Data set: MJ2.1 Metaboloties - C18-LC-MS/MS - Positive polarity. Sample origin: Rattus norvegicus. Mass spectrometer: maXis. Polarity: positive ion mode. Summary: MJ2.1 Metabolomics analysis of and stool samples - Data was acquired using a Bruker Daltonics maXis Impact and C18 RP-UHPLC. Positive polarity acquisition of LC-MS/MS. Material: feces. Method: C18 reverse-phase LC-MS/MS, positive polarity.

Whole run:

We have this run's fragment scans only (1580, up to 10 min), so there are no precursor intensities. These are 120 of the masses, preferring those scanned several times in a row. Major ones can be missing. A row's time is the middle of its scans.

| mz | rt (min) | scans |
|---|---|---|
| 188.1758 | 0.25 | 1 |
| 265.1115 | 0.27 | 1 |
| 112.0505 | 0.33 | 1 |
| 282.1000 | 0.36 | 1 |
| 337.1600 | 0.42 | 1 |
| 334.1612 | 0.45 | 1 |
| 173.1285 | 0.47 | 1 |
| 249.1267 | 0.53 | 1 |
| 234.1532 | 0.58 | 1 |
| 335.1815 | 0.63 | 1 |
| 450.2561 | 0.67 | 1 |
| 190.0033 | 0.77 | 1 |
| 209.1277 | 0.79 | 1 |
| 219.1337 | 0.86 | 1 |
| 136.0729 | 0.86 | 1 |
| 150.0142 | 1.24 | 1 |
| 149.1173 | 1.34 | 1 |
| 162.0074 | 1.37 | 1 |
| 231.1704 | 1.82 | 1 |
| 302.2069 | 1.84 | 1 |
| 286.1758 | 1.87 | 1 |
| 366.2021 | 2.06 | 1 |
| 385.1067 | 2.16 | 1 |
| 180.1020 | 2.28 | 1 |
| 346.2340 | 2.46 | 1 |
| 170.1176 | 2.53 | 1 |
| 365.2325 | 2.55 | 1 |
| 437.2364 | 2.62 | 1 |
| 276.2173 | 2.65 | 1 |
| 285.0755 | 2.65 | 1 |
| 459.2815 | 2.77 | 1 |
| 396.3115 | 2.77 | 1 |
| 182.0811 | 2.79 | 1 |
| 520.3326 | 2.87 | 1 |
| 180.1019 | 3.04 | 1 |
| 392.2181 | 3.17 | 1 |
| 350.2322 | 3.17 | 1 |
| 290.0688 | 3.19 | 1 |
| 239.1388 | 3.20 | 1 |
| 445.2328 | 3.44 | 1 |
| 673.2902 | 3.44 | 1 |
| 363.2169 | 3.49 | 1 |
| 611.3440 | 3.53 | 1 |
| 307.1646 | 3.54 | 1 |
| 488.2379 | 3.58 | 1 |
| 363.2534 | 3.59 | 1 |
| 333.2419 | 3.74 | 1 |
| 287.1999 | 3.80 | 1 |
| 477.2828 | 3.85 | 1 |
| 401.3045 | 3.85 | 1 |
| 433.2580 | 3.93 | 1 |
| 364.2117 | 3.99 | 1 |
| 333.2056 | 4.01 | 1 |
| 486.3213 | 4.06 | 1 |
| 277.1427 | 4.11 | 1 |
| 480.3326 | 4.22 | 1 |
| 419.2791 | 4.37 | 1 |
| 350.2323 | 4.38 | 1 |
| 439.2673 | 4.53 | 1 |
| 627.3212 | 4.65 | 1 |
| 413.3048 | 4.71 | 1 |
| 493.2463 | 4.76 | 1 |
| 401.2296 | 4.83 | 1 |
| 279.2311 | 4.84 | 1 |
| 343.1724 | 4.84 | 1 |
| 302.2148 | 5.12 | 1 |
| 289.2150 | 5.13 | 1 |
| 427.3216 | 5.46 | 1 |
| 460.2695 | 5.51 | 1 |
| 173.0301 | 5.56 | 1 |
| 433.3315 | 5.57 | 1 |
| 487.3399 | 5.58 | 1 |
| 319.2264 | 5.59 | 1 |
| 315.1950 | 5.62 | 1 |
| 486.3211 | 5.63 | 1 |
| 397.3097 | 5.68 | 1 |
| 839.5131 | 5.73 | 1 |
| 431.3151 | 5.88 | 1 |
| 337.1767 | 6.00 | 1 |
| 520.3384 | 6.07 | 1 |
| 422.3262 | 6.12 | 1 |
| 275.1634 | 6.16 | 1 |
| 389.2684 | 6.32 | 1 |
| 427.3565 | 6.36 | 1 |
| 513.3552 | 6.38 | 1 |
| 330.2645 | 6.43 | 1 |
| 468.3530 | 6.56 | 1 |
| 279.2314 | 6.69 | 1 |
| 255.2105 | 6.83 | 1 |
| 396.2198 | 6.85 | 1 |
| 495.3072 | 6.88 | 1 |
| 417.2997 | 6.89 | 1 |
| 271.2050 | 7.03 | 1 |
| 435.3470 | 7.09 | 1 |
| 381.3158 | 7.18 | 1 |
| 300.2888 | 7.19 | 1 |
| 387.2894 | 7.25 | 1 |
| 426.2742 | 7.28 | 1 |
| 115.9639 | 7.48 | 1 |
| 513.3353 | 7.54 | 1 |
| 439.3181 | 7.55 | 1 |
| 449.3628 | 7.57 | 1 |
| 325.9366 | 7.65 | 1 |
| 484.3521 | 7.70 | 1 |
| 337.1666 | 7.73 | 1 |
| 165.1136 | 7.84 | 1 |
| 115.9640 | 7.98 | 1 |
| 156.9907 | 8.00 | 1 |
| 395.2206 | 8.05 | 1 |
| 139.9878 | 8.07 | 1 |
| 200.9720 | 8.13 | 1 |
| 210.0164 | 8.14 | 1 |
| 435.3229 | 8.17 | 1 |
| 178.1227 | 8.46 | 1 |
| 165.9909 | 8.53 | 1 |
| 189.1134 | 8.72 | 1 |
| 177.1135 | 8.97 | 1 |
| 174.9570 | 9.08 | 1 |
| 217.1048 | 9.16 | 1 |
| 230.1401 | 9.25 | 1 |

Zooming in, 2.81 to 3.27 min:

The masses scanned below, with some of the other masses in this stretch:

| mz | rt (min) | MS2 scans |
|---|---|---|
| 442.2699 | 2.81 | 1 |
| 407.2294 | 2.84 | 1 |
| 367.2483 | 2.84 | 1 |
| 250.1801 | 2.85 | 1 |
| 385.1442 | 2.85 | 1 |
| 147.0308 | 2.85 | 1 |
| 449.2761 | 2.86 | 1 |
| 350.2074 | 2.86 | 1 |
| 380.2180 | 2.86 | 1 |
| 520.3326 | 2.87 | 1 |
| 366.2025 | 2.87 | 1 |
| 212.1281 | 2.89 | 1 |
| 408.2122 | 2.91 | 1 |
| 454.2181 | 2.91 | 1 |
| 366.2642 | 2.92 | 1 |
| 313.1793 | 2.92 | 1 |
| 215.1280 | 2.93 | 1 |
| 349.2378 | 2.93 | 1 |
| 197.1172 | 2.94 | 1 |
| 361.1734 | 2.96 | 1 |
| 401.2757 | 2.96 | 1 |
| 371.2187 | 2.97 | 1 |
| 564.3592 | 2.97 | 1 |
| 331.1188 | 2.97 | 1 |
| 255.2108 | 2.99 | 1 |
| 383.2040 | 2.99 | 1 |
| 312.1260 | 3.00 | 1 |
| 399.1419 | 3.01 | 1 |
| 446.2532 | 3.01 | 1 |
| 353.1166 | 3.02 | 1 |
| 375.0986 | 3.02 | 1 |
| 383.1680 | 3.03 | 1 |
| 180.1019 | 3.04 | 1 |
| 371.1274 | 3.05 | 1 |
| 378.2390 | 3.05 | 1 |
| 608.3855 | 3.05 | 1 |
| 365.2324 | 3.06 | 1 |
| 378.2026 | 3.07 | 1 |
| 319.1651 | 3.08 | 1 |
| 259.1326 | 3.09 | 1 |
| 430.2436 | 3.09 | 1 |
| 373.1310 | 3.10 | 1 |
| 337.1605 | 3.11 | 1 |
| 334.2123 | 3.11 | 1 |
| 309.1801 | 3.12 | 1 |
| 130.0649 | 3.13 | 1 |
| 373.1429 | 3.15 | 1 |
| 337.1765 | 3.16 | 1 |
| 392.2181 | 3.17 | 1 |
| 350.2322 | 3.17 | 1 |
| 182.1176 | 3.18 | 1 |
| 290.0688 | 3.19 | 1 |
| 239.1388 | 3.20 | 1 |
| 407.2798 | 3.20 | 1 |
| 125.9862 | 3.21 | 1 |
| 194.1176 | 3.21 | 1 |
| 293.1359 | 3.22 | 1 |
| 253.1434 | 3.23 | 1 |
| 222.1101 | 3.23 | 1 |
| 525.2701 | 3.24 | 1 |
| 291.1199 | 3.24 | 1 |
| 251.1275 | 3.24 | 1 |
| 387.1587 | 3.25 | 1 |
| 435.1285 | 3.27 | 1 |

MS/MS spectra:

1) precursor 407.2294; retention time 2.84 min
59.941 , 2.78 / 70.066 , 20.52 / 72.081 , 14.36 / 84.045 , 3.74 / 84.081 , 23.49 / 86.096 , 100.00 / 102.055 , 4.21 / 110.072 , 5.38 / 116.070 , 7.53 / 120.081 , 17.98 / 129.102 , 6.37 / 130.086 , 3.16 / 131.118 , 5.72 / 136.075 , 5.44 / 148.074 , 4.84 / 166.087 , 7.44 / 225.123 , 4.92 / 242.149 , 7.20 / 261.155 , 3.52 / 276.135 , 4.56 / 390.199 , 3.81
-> C20H31N4O5+; most likely C20H30N4O5 as [M+H]+. No structure assigned.
Possible structures for C20H30N4O5 [M+H]+ (probability):
- Leu-Gln-Phe, CC(C)CC(N)C(=O)NC(CCC(N)=O)C(=O)NC(Cc1ccccc1)C(=O)O (0.27)
- Ile-Gln-Phe, CCC(C)C(N)C(=O)NC(CCC(N)=O)C(=O)NC(Cc1ccccc1)C(=O)O (0.03)
- none of these (0.70)
Annotated peaks:
- 276.135: C14H18N3O3+
- 242.149: C11H20N3O3+
- 225.123: C11H17N2O3+
- 166.087: C9H12NO2+
- 136.075: C8H10NO+
- 131.118: C6H15N2O+
- 129.102: C6H13N2O+
- 120.081: C8H10N+
- 116.070: C5H10NO2+
- 110.072: C5H8N3+
- 102.055: C4H8NO2+
- 86.096: C5H12N+
- 84.081: C5H10N+
- 72.081: C4H10N+
- 70.066: C4H8N+

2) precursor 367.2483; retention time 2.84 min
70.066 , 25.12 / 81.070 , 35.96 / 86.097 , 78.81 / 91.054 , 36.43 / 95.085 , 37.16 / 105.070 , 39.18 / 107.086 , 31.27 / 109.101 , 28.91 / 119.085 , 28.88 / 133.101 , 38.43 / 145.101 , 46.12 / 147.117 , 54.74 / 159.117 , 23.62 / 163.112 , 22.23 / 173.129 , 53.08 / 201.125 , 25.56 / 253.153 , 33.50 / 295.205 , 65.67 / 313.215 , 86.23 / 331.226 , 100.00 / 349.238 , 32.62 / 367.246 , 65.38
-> Losses from the precursor: H2O to 349.238. Low-mass fragments fit 159.117 C12H15+, 147.117 C11H15+, 145.101 C11H13+, 133.101 C10H13+, 119.085 C9H11+, 109.101 C8H13+, 107.086 C8H11+, 105.070 C8H9+, 95.085 C7H11+, 91.054 C7H7+, 86.097 C5H12N+, 81.070 C6H9+, 70.066 C4H8N+. No formula scored well. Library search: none.

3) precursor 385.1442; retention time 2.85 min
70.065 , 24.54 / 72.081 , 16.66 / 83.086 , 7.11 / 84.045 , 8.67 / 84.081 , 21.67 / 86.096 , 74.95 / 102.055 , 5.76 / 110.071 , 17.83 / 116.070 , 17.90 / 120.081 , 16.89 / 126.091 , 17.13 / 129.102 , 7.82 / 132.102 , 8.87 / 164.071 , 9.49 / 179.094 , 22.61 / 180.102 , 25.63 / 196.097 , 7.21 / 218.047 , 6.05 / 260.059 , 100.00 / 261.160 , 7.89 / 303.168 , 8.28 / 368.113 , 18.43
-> Low-mass fragments fit 132.102 C6H14NO2+, 120.081 C8H10N+, 116.070 C5H10NO2+, 110.071 C5H8N3+, 102.055 C4H8NO2+, 86.096 C5H12N+, 84.081 C5H10N+, 84.045 C4H6NO+, 83.086 C6H11+, 72.081 C4H10N+, 70.065 C4H8N+. No formula scored well. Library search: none.

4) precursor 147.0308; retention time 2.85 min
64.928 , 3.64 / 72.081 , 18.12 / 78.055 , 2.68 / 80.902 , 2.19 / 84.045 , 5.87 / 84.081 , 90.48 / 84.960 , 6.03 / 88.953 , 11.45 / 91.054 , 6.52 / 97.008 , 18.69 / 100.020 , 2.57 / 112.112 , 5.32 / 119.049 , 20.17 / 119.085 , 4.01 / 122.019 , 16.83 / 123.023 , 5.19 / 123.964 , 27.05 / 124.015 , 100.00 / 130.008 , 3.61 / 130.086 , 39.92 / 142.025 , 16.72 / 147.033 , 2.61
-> Low-mass fragments fit 84.045 C4H6NO+. No formula scored well. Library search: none.

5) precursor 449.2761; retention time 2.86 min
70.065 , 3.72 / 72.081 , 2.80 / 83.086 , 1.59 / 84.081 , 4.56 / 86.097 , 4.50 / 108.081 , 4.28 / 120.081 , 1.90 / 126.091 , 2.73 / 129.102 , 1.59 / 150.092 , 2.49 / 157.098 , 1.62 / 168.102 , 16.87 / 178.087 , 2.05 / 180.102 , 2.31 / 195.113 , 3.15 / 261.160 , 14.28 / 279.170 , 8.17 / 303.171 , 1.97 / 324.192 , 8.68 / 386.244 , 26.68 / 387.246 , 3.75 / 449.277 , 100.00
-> Best ion formula, uncertain: C23H37N4O5+. This scan alone may not settle the call.
Annotated peaks:
- 449.277: C23H37N4O5+ precursor
- 386.244: C22H32N3O3+ (CH5NO2 lost)
- 324.192: C16H26N3O4+
- 303.171: C17H23N2O3+
- 279.170: C15H23N2O3+
- 261.160: C15H21N2O2+
- 195.113: C10H15N2O2+
- 180.102: C10H14NO2+
- 178.087: C10H12NO2+
- 168.102: C9H14NO2+
- 157.098: C7H13N2O2+
- 150.092: C9H12NO+
- 129.102: C6H13N2O+
- 126.091: C7H12NO+
- 120.081: C8H10N+
- 108.081: C7H10N+
- 86.097: C5H12N+
- 84.081: C5H10N+
- 83.086: C6H11+
- 72.081: C4H10N+
- 70.065: C4H8N+

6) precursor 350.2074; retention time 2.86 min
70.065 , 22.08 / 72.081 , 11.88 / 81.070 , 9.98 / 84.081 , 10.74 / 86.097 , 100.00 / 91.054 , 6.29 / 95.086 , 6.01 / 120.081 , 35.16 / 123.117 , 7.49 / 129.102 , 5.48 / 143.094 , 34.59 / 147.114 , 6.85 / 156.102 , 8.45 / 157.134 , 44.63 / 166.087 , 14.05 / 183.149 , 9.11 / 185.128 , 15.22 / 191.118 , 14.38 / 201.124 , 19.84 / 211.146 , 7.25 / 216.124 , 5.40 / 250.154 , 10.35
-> C18H28N3O4+; most likely C18H27N3O4 as [M+H]+. No structure assigned. Likely class: Polypeptides.
Possible structures for C18H27N3O4 [M+H]+ (probability):
- Ala-Ile-Phe, CCC(C)C(NC(=O)C(C)N)C(=O)NC(Cc1ccccc1)C(=O)O (0.08)
- Leu-Ala-Phe, CC(C)CC(N)C(=O)NC(C)C(=O)NC(Cc1ccccc1)C(=O)O (0.05)
- none of these (0.87)
Annotated peaks:
- 250.154: C13H20N3O2+
- 216.124: C10H18NO4+
- 201.124: C9H17N2O3+
- 191.118: C11H15N2O+
- 185.128: C9H17N2O2+
- 183.149: C10H19N2O+
- 166.087: C9H12NO2+
- 157.134: C8H17N2O+
- 156.102: C8H14NO2+
- 129.102: C6H13N2O+
- 123.117: C9H15+
- 120.081: C8H10N+
- 95.086: C7H11+
- 91.054: C7H7+
- 86.097: C5H12N+
- 84.081: C5H10N+
- 81.070: C6H9+
- 72.081: C4H10N+
- 70.065: C4H8N+

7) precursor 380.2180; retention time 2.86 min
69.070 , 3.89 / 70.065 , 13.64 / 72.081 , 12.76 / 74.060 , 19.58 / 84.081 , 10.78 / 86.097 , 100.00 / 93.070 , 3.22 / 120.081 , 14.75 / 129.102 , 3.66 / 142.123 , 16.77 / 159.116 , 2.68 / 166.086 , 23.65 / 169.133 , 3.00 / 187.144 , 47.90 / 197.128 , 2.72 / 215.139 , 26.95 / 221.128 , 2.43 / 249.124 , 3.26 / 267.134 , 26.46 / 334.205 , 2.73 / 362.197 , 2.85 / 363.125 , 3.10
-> Tentatively Ile-Thr-Phe, CCC(C)C(N)C(=O)NC(C(=O)NC(Cc1ccccc1)C(=O)O)C(C)O or a related isomer (C19H29N3O5, [M+H]+). Likely class: Polypeptides.
Annotated peaks:
- 267.134: C13H19N2O4+
- 215.139: C10H19N2O3+
- 187.144: C9H19N2O2+
- 166.086: C9H12NO2+
- 142.123: C8H16NO+
- 120.081: C8H10N+
- 86.097: C5H12N+
- 84.081: C5H10N+
- 74.060: C3H8NO+
- 72.081: C4H10N+
- 70.065: C4H8N+

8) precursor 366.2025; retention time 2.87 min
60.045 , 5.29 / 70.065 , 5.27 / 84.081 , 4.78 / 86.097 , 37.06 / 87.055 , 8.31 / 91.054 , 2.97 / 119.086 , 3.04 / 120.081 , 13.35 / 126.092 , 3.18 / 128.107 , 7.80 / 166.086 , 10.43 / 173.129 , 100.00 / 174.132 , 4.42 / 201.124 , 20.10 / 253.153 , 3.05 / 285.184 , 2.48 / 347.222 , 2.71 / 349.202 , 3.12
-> Tentatively Ser-Leu-Phe, CC(C)CC(NC(=O)C(N)CO)C(=O)NC(Cc1ccccc1)C(=O)O or a related isomer (C18H27N3O5, [M+H]+).
Possible structures for C18H27N3O5 [M+H]+ (probability):
- Ser-Leu-Phe, CC(C)CC(NC(=O)C(N)CO)C(=O)NC(Cc1ccccc1)C(=O)O (0.26)
- Ser-Ile-Phe, CCC(C)C(NC(=O)C(N)CO)C(=O)NC(Cc1ccccc1)C(=O)O (0.07)
- none of these (0.67)
Annotated peaks:
- 201.124: C9H17N2O3+
- 173.129: C8H17N2O2+
- 166.086: C9H12NO2+
- 128.107: C7H14NO+
- 120.081: C8H10N+
- 87.055: C3H7N2O+
- 86.097: C5H12N+
- 84.081: C5H10N+
- 70.065: C4H8N+
- 60.045: C2H6NO+

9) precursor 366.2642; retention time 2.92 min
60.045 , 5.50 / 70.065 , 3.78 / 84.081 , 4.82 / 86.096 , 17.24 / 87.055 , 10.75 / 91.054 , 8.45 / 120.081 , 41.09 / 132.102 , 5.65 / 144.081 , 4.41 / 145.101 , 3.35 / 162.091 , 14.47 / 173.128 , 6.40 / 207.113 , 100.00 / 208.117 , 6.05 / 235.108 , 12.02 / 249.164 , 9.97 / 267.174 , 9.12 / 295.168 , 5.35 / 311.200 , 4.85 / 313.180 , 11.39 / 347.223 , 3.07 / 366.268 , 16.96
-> Best ion formula, uncertain: C21H36NO4+. This ion alone may not settle the call. Much of the strong signal is not assigned to this ion.

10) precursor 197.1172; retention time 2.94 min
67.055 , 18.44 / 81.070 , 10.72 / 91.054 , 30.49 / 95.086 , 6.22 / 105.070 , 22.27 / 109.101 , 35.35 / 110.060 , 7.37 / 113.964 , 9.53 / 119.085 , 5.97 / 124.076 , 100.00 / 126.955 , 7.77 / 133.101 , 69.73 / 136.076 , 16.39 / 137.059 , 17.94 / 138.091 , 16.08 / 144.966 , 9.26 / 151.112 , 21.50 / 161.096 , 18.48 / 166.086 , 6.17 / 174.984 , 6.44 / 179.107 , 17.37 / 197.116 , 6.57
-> Ion formula C11H17O3+; adduct and structure open. This ion alone may not settle the call.
Annotated peaks:
- 197.116: C11H17O3+ precursor
- 179.107: C11H15O2+ (H2O lost)
- 161.096: C11H13O+ (2 H2O lost)
- 151.112: C10H15O+ (CH2O2 lost)
- 137.059: C8H9O2+ (C3H8O lost)
- 133.101: C10H13+ (CH2O2 + H2O lost)
- 119.085: C9H11+ (C2H6O3 lost)
- 109.101: C8H13+ (C3H4O3 lost)
- 105.070: C8H9+ (C3H8O3 lost)
- 95.086: C7H11+
- 91.054: C7H7+
- 81.070: C6H9+
- 67.055: C5H7+

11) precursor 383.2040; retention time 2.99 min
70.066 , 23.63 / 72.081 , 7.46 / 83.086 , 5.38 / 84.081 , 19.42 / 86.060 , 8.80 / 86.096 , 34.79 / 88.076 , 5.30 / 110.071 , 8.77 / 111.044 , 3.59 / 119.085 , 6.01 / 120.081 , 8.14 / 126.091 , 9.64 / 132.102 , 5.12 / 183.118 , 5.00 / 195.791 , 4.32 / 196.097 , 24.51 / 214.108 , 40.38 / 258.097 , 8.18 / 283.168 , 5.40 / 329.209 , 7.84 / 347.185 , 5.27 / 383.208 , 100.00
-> Low-mass fragments fit 132.102 C6H14NO2+, 120.081 C8H10N+, 119.085 C9H11+, 88.076 C4H10NO+, 86.096 C5H12N+, 86.060 C4H8NO+, 84.081 C5H10N+, 83.086 C6H11+, 72.081 C4H10N+, 70.066 C4H8N+. No formula scored well. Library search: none.

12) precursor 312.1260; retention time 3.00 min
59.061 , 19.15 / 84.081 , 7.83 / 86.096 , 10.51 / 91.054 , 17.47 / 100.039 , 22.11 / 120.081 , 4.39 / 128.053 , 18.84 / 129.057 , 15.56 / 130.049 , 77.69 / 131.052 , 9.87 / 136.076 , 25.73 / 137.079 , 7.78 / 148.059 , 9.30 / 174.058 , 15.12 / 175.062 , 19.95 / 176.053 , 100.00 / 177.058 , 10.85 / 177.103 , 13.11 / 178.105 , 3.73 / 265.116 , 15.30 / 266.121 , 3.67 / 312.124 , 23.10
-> Low-mass fragments fit 136.076 C8H10NO+, 100.039 C4H6NO2+, 91.054 C7H7+, 86.096 C5H12N+, 84.081 C5H10N+, 59.061 C2H7N2+. No formula scored well. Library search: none.

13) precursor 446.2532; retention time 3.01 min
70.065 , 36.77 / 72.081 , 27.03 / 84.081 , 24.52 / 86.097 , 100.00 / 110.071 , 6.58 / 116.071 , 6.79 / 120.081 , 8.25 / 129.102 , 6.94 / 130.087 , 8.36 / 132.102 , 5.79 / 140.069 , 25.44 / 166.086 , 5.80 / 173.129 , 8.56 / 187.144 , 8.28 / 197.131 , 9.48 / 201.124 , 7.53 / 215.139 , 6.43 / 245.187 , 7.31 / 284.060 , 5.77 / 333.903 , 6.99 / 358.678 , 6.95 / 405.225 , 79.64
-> Low-mass fragments fit 132.102 C6H14NO2+, 130.087 C6H12NO2+, 120.081 C8H10N+, 116.071 C5H10NO2+, 110.071 C5H8N3+, 86.097 C5H12N+, 84.081 C5H10N+, 72.081 C4H10N+, 70.065 C4H8N+. No formula scored well. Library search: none.

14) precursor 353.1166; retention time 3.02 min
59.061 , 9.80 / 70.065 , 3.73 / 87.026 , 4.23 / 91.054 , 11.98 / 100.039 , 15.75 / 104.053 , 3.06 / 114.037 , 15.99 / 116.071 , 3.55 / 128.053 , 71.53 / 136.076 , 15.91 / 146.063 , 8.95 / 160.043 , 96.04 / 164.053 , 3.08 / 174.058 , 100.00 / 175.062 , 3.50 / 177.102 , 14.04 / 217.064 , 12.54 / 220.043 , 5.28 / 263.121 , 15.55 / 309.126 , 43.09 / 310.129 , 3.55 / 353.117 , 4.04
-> Tentatively Benzylpenicilloic acid, CC1(C)SC(C(NC(=O)Cc2ccccc2)C(=O)O)NC1C(=O)O (C16H20N2O5S, [M+H]+). Likely class: Carboxylic acids and derivatives.
Possible structures for C16H20N2O5S [M+H]+ (probability):
- Benzylpenicilloic acid, CC1(C)SC(C(NC(=O)Cc2ccccc2)C(=O)O)NC1C(=O)O (0.70)
- CC1(C)C(C(=O)O)N2C(=O)C(NC(=O)Cc3ccccc3)C2[SH]1O (0.07)
- none of these (0.23)
Annotated peaks:
- 353.117: C16H21N2O5S+ precursor
- 309.126: C15H21N2O3S+ (CO2 lost)
- 263.121: C14H19N2OS+ (C2H2O4 lost)
- 220.043: C11H10NO2S+
- 217.064: C8H13N2O3S+
- 177.102: C10H13N2O+
- 174.058: C7H12NO2S+
- 160.043: C6H10NO2S+
- 146.063: C6H12NOS+
- 136.076: C8H10NO+
- 128.053: C6H10NS+
- 114.037: C5H8NS+
- 100.039: C4H6NO2+
- 91.054: C7H7+
- 87.026: C4H7S+
- 59.061: C2H7N2+

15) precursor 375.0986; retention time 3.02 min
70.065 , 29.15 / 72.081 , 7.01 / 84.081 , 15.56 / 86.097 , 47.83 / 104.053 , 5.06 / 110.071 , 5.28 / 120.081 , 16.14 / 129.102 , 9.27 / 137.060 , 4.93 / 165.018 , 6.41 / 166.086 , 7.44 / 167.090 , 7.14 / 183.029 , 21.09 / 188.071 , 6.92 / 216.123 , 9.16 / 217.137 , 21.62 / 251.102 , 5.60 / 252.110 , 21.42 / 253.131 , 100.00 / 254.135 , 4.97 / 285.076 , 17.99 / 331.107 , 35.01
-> Elutes with scan 14, and the two masses fit one molecule, C16H20N2O5S, as [M+H]+ there and [M+Na]+ here. Tentatively Benzylpenicilloic acid, CC1(C)SC(C(NC(=O)Cc2ccccc2)C(=O)O)NC1C(=O)O (C16H20N2O5S, [M+Na]+). Likely class: Carboxylic acids and derivatives. This ion alone may not settle the call.
Annotated peaks:
- 331.107: C15H20N2NaO3S+ (CO2 lost)
- 253.131: C14H18N2NaO+
- 252.110: C12H16N2O4+•
- 216.123: C10H18NO4+
- 183.029: C8H7O5+
- 167.090: C6H15O5+
- 166.086: C9H12NO2+
- 165.018: C8H5O4+
- 137.060: C8H9O2+
- 129.102: C6H13N2O+
- 120.081: C8H10N+
- 104.053: C4H10NS+
- 86.097: C5H12N+
- 84.081: C5H10N+
- 72.081: C4H10N+
- 70.065: C4H8N+

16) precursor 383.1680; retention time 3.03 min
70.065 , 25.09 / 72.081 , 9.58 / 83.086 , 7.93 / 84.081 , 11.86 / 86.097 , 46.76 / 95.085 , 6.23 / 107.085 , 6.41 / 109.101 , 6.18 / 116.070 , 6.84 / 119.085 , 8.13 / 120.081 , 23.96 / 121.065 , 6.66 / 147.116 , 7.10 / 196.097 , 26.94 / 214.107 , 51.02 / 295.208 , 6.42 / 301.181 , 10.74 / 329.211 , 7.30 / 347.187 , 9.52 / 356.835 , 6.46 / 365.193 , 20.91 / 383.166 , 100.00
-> Low-mass fragments fit 147.116 C11H15+, 121.065 C8H9O+, 120.081 C8H10N+, 119.085 C9H11+, 116.070 C5H10NO2+, 109.101 C8H13+, 107.085 C8H11+, 95.085 C7H11+, 86.097 C5H12N+, 84.081 C5H10N+, 83.086 C6H11+, 72.081 C4H10N+, 70.065 C4H8N+. No formula scored well. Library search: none.

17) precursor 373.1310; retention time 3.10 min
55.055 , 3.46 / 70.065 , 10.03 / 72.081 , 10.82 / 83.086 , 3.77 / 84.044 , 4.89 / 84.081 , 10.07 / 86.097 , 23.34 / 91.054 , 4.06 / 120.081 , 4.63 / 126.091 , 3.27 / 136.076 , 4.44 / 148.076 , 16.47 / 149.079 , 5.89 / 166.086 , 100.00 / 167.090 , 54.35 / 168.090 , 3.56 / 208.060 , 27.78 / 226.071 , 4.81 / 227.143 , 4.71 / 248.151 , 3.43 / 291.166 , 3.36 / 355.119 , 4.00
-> Low-mass fragments fit 86.097 C5H12N+, 84.081 C5H10N+, 72.081 C4H10N+, 70.065 C4H8N+. No formula scored well. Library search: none.

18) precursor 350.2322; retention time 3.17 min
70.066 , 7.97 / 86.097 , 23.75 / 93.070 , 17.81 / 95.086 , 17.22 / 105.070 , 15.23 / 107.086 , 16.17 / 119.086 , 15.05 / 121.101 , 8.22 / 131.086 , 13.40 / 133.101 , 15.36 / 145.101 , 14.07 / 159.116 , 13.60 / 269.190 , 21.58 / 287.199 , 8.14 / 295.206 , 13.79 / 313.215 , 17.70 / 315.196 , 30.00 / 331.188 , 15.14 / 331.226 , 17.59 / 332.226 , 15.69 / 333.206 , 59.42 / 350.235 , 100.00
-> Losses from the precursor: NH3 to 333.206, H2O + NH3 to 315.196. Candidate ion formulas, none certain: C20H32NO4+ 0.86. If C20H32NO4+: assigned ions: 333.206 C20H29O4+, 315.196 C20H27O3+, 269.190 C19H25O+, 159.116 C12H15+, 145.101 C11H13+, 133.101 C10H13+, 131.086 C10H11+, 121.101 C9H13+, 119.086 C9H11+, 107.086 C8H11+, 105.070 C8H9+, 95.086 C7H11+, 93.070 C7H9+. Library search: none.

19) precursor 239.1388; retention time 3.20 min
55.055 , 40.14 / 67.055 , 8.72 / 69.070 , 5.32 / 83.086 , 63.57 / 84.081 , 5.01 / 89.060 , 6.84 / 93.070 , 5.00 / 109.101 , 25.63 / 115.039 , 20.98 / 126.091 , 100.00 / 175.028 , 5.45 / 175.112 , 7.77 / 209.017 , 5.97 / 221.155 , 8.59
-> Best ion formula, uncertain: C12H19N2O3+.
Annotated peaks:
- 126.091: C7H12NO+
- 115.039: C5H7O3+
- 109.101: C8H13+
- 93.070: C7H9+
- 84.081: C5H10N+
- 83.086: C6H11+
- 69.070: C5H9+
- 67.055: C5H7+
- 55.055: C4H7+

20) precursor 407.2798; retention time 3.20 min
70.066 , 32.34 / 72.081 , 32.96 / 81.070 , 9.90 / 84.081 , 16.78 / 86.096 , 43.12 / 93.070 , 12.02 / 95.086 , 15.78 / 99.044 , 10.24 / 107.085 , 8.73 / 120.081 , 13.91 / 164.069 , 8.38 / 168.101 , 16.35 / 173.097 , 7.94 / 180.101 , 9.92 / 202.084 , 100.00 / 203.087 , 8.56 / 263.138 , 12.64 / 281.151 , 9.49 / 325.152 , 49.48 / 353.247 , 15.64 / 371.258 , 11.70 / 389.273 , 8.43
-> Losses from the precursor: 2 H2O to 371.258, 3 H2O to 353.247. Low-mass fragments fit 120.081 C8H10N+, 107.085 C8H11+, 95.086 C7H11+, 93.070 C7H9+, 86.096 C5H12N+, 84.081 C5H10N+, 81.070 C6H9+, 72.081 C4H10N+, 70.066 C4H8N+. No formula scored well. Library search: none.

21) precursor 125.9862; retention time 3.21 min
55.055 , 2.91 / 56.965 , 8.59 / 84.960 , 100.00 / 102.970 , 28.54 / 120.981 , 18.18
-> Probably not a sample metabolite as such: calcium adduct ion, CaC3H4NO2+.

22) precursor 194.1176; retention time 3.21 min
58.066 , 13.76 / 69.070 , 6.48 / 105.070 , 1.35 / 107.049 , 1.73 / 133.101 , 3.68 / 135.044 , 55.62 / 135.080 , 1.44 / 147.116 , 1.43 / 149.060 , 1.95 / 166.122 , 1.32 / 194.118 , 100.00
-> Tentatively (4-carboxyphenyl)methyl-trimethylazanium, C[N+](C)(C)Cc1ccc(C(=O)O)cc1 (C11H16NO2, [M]+).
Possible structures for C11H16NO2 [M]+ (probability):
- (4-carboxyphenyl)methyl-trimethylazanium, C[N+](C)(C)Cc1ccc(C(=O)O)cc1 (0.55)
- (3-carboxyphenyl)methyl-trimethylazanium, C[N+](C)(C)Cc1cccc(C(=O)O)c1 (0.06)
- none of these (0.39)
Annotated peaks:
- 194.118: C11H16NO2+ precursor
- 135.044: C8H7O2+ (C3H9N lost)
- 133.101: C10H13+ (CH3NO2 lost)
- 69.070: C5H9+
- 58.066: C3H8N+

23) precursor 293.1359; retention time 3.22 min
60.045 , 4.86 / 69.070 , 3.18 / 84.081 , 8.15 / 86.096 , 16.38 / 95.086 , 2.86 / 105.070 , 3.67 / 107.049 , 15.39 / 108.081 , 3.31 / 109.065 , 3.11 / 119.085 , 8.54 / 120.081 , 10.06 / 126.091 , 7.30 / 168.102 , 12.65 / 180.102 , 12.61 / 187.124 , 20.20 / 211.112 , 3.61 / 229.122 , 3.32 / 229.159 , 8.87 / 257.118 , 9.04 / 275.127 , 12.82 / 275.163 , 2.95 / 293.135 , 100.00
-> Losses from the precursor: H2O to 275.127. Low-mass fragments fit 120.081 C8H10N+, 119.085 C9H11+, 109.065 C7H9O+, 108.081 C7H10N+, 105.070 C8H9+, 95.086 C7H11+, 86.096 C5H12N+, 84.081 C5H10N+, 69.070 C5H9+, 60.045 C2H6NO+. No formula scored well. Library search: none.

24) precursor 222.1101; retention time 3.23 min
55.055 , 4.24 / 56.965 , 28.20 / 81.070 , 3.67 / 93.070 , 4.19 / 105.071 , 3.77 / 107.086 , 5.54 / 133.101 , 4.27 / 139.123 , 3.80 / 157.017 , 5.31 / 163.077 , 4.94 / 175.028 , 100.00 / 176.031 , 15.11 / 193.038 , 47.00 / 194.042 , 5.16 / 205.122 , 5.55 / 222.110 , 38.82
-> Ion formula C10H17NNaO3+; adduct and structure open. This ion alone may not settle the call. Much of the strong signal is not assigned to this ion.

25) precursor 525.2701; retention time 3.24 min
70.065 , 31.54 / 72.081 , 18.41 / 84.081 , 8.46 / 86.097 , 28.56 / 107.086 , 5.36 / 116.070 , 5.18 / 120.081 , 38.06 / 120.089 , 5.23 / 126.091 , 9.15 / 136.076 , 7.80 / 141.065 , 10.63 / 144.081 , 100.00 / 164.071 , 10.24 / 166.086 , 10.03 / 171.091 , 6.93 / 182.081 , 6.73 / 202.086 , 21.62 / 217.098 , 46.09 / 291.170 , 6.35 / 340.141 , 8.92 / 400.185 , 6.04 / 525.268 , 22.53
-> Low-mass fragments fit 171.091 C11H11N2+, 144.081 C10H10N+, 141.065 C6H9N2O2+, 136.076 C8H10NO+, 126.091 C7H12NO+, 120.081 C8H10N+, 116.070 C5H10NO2+, 107.086 C8H11+, 86.097 C5H12N+, 84.081 C5H10N+, 72.081 C4H10N+, 70.065 C4H8N+. Candidate ion formulas, none certain: C28H37N4O6+ 0.09. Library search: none.

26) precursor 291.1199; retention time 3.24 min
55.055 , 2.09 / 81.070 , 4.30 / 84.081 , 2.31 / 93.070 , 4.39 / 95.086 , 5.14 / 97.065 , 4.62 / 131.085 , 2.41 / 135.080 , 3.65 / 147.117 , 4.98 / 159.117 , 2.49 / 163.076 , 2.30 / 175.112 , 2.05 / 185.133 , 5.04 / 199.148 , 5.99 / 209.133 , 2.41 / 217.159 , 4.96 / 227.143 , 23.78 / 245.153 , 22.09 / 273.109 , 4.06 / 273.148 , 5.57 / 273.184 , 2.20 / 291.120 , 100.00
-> Best ion formula, uncertain: C14H20NaO5+. This scan alone may not settle the call.

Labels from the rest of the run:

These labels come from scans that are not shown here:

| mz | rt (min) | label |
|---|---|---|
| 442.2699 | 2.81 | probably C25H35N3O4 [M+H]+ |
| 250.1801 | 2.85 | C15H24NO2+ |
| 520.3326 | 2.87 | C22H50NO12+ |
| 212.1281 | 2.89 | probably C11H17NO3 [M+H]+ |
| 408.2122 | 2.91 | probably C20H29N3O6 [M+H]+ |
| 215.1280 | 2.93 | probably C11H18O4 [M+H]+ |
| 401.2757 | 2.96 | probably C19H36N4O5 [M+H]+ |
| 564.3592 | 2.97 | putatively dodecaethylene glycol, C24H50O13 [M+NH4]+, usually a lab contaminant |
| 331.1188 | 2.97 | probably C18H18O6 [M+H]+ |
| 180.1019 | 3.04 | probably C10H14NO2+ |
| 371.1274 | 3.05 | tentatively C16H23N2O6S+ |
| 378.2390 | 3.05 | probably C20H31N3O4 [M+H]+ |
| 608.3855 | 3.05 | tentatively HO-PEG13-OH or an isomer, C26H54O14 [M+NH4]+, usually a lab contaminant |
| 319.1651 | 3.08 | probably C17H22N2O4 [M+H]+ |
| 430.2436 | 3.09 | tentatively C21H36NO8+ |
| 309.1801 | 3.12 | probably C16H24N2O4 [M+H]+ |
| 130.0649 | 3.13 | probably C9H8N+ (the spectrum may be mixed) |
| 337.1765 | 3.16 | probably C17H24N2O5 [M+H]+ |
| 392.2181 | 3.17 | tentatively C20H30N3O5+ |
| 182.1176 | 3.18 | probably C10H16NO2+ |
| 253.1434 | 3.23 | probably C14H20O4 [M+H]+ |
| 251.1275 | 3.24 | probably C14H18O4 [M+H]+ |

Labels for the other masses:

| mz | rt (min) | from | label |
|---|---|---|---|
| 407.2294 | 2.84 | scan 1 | probably C20H30N4O5 [M+H]+ |
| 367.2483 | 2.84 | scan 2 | unlabelled |
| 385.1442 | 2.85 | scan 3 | unlabelled |
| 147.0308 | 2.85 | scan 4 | unlabelled |
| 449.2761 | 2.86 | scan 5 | tentatively C23H37N4O5+ |
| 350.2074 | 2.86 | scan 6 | probably C18H27N3O4 [M+H]+ |
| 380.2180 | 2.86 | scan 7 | tentatively Ile-Thr-Phe or an isomer, C19H29N3O5 [M+H]+ |
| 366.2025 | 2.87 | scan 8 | tentatively Ser-Leu-Phe or an isomer, C18H27N3O5 [M+H]+ |
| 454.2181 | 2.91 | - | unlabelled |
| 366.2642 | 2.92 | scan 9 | tentatively C21H36NO4+ (the spectrum may be mixed) |
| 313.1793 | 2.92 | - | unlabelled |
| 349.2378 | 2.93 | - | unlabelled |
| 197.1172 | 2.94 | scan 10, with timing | probably [M+H-H2O]+ of the molecule that gives 215.1280 (C11H18O4) |
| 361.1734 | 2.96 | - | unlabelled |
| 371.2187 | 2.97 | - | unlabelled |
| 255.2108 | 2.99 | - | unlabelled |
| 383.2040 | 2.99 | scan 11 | unlabelled |
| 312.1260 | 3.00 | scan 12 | unlabelled |
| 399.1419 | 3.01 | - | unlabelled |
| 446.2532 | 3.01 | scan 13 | unlabelled |
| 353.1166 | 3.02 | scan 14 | tentatively Benzylpenicilloic acid, C16H20N2O5S [M+H]+ |
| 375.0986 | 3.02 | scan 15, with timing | probably [M+Na]+ of the molecule that gives 353.1166 (tentatively Benzylpenicilloic acid) |
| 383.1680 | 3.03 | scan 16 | unlabelled |
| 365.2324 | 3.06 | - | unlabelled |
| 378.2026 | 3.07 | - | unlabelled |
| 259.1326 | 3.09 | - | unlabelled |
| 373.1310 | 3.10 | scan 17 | unlabelled |
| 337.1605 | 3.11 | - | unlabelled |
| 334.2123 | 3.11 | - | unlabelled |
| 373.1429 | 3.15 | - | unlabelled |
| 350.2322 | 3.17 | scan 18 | unlabelled |
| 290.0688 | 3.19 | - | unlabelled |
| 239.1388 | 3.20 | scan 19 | tentatively C12H19N2O3+ |
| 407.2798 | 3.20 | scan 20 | unlabelled |
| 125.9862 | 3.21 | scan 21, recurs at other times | probably a calcium adduct ion (perhaps background, or a peak's tail) |
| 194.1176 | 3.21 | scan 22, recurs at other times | tentatively (4-carboxyphenyl)methyl-trimethylazanium, C11H16NO2 [M]+, usually a lab contaminant (perhaps background, or a peak's tail) |
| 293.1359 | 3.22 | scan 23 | unlabelled |
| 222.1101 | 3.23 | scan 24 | probably C10H17NNaO3+ (the spectrum may be mixed) |
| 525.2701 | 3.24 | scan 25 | unlabelled |
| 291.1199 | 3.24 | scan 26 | tentatively C14H20NaO5+ |
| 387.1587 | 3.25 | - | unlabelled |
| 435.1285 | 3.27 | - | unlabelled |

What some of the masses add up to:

- At 2.93 min, 2 masses probably come from one molecule, C11H18O4: 215.1280 [M+H]+ and 197.1172 [M+H-H2O]+.
- At 3.02 min, 2 masses probably come from one molecule, tentatively Benzylpenicilloic acid (C16H20N2O5S): 353.1166 [M+H]+ and 375.0986 [M+Na]+.